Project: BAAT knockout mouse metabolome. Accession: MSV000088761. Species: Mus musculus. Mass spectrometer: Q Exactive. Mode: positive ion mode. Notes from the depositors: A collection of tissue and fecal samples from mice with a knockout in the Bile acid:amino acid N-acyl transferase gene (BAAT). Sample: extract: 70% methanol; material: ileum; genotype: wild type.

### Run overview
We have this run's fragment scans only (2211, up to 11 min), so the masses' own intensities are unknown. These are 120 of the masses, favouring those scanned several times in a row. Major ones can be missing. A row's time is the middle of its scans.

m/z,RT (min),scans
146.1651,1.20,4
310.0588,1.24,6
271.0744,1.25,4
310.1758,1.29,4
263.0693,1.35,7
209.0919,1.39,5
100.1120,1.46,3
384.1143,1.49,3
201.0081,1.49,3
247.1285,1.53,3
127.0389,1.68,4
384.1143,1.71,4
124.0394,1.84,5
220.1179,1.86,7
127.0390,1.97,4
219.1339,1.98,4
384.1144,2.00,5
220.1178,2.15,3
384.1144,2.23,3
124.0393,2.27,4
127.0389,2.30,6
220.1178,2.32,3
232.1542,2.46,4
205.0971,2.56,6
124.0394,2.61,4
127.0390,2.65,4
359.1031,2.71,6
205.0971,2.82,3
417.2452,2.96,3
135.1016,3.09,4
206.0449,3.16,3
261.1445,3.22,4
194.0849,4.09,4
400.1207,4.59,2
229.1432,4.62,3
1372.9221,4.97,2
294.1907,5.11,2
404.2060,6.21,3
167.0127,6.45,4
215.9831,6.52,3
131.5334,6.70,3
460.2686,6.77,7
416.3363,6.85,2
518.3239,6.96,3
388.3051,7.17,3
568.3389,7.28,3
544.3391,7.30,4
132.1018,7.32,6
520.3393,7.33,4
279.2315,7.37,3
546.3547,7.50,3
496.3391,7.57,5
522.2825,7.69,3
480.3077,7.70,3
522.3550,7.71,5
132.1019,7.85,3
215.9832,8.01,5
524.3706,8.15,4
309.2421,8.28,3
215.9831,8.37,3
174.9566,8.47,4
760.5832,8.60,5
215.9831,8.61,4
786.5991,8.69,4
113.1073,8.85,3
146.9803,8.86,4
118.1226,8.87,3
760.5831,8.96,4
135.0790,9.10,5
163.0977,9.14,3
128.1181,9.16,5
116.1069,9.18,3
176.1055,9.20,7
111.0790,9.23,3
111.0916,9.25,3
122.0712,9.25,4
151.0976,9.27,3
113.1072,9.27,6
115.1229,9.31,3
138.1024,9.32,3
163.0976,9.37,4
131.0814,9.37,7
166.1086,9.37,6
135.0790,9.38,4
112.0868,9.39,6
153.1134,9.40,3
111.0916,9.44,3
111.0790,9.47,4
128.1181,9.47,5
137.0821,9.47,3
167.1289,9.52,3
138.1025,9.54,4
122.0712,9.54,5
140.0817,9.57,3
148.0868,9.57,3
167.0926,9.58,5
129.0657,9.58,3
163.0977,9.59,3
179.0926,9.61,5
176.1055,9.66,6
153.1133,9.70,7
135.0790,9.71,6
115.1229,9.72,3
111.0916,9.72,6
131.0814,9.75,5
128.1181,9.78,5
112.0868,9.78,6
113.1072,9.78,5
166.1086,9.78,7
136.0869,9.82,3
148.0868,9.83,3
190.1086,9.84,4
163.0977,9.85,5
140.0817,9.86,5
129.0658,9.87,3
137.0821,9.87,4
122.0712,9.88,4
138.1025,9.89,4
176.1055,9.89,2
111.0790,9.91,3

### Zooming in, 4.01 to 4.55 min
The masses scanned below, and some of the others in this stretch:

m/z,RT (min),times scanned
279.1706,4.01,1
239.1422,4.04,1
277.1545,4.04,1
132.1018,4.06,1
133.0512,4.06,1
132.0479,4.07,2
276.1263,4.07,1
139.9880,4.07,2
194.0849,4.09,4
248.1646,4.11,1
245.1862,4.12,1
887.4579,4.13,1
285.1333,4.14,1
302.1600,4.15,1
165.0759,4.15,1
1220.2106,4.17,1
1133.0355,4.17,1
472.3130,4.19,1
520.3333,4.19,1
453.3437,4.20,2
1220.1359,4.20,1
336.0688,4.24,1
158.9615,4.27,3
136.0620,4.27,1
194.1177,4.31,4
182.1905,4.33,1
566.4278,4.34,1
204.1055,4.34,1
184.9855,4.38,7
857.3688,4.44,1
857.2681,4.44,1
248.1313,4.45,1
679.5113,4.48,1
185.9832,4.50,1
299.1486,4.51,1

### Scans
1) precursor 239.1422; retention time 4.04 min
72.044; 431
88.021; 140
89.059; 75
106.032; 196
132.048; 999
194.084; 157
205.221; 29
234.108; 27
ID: Neutral losses: C2H7N to 194.084. By mass alone: 89.059 C4H9O2+. Formula candidates: C9H23N2O3S+ 0.22. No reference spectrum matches.

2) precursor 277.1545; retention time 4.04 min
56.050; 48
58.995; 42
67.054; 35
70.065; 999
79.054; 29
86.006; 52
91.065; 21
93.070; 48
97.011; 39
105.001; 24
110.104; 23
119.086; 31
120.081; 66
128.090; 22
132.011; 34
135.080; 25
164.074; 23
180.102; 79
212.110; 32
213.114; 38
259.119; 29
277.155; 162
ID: Likely COC(=O)C(Cc1ccccc1)NC(=O)C1CCCN1 or a close isomer (C15H20N2O3, [M+H]+). Class: Carboxylic acids and derivatives.

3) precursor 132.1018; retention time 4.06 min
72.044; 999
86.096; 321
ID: Neutral losses: CH2O2 to 86.096. Fragments: 86.096 C5H12N+, 72.044 C3H6NO+. [M+H]+ of C6H13NO2; a weak lead is Leucine, CC(C)CC(N)C(=O)O or something close to it.

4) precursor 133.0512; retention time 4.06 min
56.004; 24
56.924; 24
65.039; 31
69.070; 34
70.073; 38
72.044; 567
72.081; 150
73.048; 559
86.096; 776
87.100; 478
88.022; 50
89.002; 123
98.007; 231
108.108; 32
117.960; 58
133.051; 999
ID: By mass alone: 72.081 C4H10N+, 72.044 C3H6NO+. Formula: undetermined. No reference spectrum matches.

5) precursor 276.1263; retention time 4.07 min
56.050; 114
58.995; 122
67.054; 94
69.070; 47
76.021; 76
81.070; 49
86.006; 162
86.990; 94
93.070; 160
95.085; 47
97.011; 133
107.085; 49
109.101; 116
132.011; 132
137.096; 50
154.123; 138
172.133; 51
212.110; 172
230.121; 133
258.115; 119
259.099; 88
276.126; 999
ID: Neutral losses: NH3 to 259.099, H2O to 258.115, CH2O2 to 230.121, CH2O2 + H2O to 212.110. [M+H]+ of C12H21NO4S; best candidate, uncertain: 2-(7-carboxyheptyl)-1,3-thiazolidine-4-carboxylic acid, O=C(O)CCCCCCCC1NC(C(=O)O)CS1.
Chance of each structure for C12H21NO4S [M+H]+:
  2-(7-carboxyheptyl)-1,3-thiazolidine-4-carboxylic acid, O=C(O)CCCCCCCC1NC(C(=O)O)CS1 0.68
  other 0.32

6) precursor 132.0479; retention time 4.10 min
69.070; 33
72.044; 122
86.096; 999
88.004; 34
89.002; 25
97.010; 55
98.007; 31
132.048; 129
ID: By mass alone: 72.044 C3H6NO+. Formula: undetermined. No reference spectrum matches.

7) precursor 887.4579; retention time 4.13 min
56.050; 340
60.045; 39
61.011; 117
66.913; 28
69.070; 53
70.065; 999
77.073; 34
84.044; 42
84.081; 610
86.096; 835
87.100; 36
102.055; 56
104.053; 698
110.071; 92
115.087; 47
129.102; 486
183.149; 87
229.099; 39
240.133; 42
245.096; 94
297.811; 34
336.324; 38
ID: By mass alone: 129.102 C6H13N2O+, 86.096 C5H12N+, 84.081 C5H10N+, 70.065 C4H8N+, 56.050 C3H6N+. Possible markers: 86.096 (leucine or isoleucine immonium), 84.081 (lysine or pipecolate immonium), 70.065 (proline immonium). Formula: undetermined. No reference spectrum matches.

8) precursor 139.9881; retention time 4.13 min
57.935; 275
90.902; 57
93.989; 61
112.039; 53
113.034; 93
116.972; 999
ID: Reads as inorganic or metal-containing ion.

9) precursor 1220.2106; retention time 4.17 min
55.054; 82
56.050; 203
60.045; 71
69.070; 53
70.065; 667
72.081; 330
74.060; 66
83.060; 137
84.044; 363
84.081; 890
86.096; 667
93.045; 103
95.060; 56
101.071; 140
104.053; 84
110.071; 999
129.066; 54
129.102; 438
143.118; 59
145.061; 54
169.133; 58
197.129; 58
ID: By mass alone: 129.102 C6H13N2O+, 110.071 C5H8N3+, 86.096 C5H12N+, 84.081 C5H10N+, 70.065 C4H8N+. Possible markers: 110.071 (histidine immonium), 86.096 (leucine or isoleucine immonium), 84.081 (lysine or pipecolate immonium). Formula: undetermined. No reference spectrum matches.

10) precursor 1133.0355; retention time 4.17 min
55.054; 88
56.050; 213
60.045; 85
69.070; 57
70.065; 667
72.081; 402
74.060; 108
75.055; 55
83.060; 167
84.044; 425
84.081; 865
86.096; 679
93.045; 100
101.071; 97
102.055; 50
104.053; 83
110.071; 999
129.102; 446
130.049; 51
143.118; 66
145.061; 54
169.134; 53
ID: By mass alone: 129.102 C6H13N2O+, 110.071 C5H8N3+, 86.096 C5H12N+, 84.081 C5H10N+, 70.065 C4H8N+. Possible markers: 110.071 (histidine immonium), 86.096 (leucine or isoleucine immonium), 84.081 (lysine or pipecolate immonium). Formula: undetermined. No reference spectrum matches.

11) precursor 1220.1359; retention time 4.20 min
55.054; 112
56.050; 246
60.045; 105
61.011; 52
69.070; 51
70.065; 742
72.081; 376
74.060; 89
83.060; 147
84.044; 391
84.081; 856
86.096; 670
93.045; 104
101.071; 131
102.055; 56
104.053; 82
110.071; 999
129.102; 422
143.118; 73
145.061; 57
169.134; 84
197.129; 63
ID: By mass alone: 129.102 C6H13N2O+, 110.071 C5H8N3+, 86.096 C5H12N+, 84.081 C5H10N+, 70.065 C4H8N+. Possible markers: 110.071 (histidine immonium), 86.096 (leucine or isoleucine immonium), 84.081 (lysine or pipecolate immonium). Formula: undetermined. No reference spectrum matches.

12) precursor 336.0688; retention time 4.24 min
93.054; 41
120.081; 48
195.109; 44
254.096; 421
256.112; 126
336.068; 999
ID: Neutral losses: SO3 to 256.112. Peaks explained: 256.112 C19H14N+, 254.096 C19H12N+. C19H14NO3S+; most likely C19H13NO3S as [M+H]+. No structure assigned.

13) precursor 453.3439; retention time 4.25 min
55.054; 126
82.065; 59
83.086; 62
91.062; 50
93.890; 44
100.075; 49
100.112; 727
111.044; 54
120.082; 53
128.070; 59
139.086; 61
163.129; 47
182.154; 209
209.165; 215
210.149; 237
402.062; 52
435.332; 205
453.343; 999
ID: [M+H]+ of C24H44N4O4; best candidate, uncertain: O=C1CCCCC(=O)NCCCCCCNC(=O)CCCCC(=O)NCCCCCCN1.
Chance of each structure for C24H44N4O4 [M+H]+:
  O=C1CCCCC(=O)NCCCCCCNC(=O)CCCCC(=O)NCCCCCCN1 0.62
  O=C1CCCCCNC(=O)CCCCCNC(=O)CCCCCNC(=O)CCCCCN1 0.03
  other 0.35

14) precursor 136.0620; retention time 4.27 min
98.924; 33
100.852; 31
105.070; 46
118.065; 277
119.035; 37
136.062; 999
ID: Neutral losses: NH3 to 119.035. Ion formula C5H6N5+; adduct and structure open. This scan alone may not settle the call.

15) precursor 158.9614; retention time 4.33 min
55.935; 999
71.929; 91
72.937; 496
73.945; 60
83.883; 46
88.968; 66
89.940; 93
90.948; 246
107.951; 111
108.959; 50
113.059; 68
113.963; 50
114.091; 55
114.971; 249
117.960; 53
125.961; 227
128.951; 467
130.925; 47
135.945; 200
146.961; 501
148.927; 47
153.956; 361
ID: Reads as salt cluster ion.

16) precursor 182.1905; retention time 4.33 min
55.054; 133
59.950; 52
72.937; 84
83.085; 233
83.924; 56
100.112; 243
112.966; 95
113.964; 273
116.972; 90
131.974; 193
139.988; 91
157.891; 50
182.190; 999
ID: Ion formula C12H24N+; adduct and structure open.

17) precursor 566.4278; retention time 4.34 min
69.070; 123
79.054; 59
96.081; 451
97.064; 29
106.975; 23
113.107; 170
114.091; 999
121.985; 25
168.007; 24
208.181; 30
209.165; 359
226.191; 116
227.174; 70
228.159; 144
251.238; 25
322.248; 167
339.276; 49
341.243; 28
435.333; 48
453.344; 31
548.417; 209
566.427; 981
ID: Neutral losses: H2O to 548.417. [M+H]+ of C30H55N5O5; best candidate, uncertain: O=C1CCCCCNC(=O)CCCCCNC(=O)CCCCCNC(=O)CCCCCNC(=O)CCCCCN1.
Chance of each structure for C30H55N5O5 [M+H]+:
  O=C1CCCCCNC(=O)CCCCCNC(=O)CCCCCNC(=O)CCCCCNC(=O)CCCCCN1 0.56
  other 0.44

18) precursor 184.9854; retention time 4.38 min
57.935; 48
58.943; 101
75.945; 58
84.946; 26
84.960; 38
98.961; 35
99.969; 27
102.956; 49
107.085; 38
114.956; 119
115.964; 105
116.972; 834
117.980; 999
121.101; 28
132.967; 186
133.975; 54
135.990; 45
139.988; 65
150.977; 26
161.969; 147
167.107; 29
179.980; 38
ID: Reads as inorganic or metal-containing ion.

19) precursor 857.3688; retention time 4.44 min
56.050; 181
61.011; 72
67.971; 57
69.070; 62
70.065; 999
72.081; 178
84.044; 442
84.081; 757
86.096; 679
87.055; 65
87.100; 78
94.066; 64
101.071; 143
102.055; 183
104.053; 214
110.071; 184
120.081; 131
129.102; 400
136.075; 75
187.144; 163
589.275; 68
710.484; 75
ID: By mass alone: 129.102 C6H13N2O+, 86.096 C5H12N+, 84.081 C5H10N+, 84.044 C4H6NO+, 70.065 C4H8N+. Possible markers: 86.096 (leucine or isoleucine immonium), 84.081 (lysine or pipecolate immonium), 84.044 (glutamate or glutamine fragment). Formula: undetermined. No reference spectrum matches.

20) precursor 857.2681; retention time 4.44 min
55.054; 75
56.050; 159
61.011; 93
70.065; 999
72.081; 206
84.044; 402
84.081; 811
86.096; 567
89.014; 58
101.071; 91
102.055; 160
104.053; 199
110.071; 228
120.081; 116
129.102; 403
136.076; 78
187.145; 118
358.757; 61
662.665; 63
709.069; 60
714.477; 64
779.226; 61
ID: By mass alone: 129.102 C6H13N2O+, 86.096 C5H12N+, 84.081 C5H10N+, 84.044 C4H6NO+, 70.065 C4H8N+. Possible markers: 86.096 (leucine or isoleucine immonium), 84.081 (lysine or pipecolate immonium), 84.044 (glutamate or glutamine fragment). Formula: undetermined. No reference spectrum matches.

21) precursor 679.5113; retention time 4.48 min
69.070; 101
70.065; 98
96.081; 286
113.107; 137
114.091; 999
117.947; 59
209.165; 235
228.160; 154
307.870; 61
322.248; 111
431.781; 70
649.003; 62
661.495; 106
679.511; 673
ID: [M+H]+ of C36H66N6O6, probably O=C1CCCCCNC(=O)CCCCCNC(=O)CCCCCNC(=O)CCCCCNC(=O)CCCCCNC(=O)CCCCCN1.
Chance of each structure for C36H66N6O6 [M+H]+:
  O=C1CCCCCNC(=O)CCCCCNC(=O)CCCCCNC(=O)CCCCCNC(=O)CCCCCNC(=O)CCCCCN1 0.72
  other 0.28

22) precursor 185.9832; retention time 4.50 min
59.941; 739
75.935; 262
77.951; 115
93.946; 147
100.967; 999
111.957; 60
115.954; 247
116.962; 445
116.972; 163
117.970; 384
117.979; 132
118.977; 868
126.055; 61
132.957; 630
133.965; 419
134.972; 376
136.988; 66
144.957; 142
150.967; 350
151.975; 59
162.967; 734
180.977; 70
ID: Reads as inorganic or metal-containing ion.

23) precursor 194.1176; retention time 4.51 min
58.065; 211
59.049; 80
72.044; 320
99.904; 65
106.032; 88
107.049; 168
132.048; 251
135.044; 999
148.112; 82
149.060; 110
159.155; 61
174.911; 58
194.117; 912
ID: Neutral losses: C2H7N to 149.060, C3H9N to 135.044. C11H16NO2+; most likely C11H15NO2 as [M+H]+. No structure assigned. This scan alone may not settle the call.

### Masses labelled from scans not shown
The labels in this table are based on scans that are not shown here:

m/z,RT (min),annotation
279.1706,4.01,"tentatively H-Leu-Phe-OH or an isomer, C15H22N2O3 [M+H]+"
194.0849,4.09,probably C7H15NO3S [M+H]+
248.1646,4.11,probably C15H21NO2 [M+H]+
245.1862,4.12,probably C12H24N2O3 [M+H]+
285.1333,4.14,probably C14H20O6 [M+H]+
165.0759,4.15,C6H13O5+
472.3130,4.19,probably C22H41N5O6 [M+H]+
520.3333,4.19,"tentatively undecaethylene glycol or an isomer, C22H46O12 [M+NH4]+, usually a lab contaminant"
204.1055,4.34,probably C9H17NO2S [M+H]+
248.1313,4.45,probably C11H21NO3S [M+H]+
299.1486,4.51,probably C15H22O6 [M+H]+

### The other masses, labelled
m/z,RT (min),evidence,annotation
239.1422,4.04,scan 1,unknown
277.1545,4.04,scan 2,"likely COC(=O)C(Cc1ccccc1)NC(=O)C1CCCN1 or an isomer, C15H20N2O3 [M+H]+"
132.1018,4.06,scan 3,"tentatively Leucine or an isomer, C6H13NO2 [M+H]+"
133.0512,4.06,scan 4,unknown
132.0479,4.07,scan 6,unknown
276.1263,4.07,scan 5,"tentatively 2-(7-carboxyheptyl)-1,3-thiazolidine-4-carboxylic acid, C12H21NO4S [M+H]+"
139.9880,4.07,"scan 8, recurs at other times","probably an inorganic or metal-containing ion (perhaps background, or a peak's tail)"
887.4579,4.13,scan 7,unknown
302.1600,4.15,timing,probably [M+NH4]+ of the molecule that gives 285.1333 (C14H20O6)
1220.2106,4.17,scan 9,unknown
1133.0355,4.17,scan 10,unknown
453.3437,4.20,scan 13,"tentatively O=C1CCCCC(=O)NCCCCCCNC(=O)CCCCC(=O)NCCCCCCN1, C24H44N4O4 [M+H]+, usually a lab contaminant"
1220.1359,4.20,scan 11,unknown
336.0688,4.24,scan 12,probably C19H13NO3S [M+H]+
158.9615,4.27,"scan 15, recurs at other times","probably a salt cluster ion (perhaps background, or a peak's tail)"
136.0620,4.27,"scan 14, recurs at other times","probably C5H6N5+ (perhaps background, or a peak's tail)"
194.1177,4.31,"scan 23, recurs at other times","probably C11H15NO2 [M+H]+ (perhaps background, or a peak's tail)"
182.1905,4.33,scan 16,probably C12H24N+
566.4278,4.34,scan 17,"tentatively O=C1CCCCCNC(=O)CCCCCNC(=O)CCCCCNC(=O)CCCCCNC(=O)CCCCCN1, C30H55N5O5 [M+H]+, usually a lab contaminant"
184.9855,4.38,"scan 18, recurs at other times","probably an inorganic or metal-containing ion (perhaps background, or a peak's tail)"
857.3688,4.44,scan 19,unknown
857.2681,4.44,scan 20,unknown
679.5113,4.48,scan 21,"likely O=C1CCCCCNC(=O)CCCCCNC(=O)CCCCCNC(=O)CCCCCNC(=O)CCCCCNC(=O)CCCCCN1, C36H66N6O6 [M+H]+, usually a lab contaminant"
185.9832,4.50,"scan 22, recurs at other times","probably an inorganic or metal-containing ion (perhaps background, or a peak's tail)"

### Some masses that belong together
- At 4.14 min, 2 masses probably come from one molecule, C14H20O6: 285.1333 [M+H]+ and 302.1600 [M+NH4]+.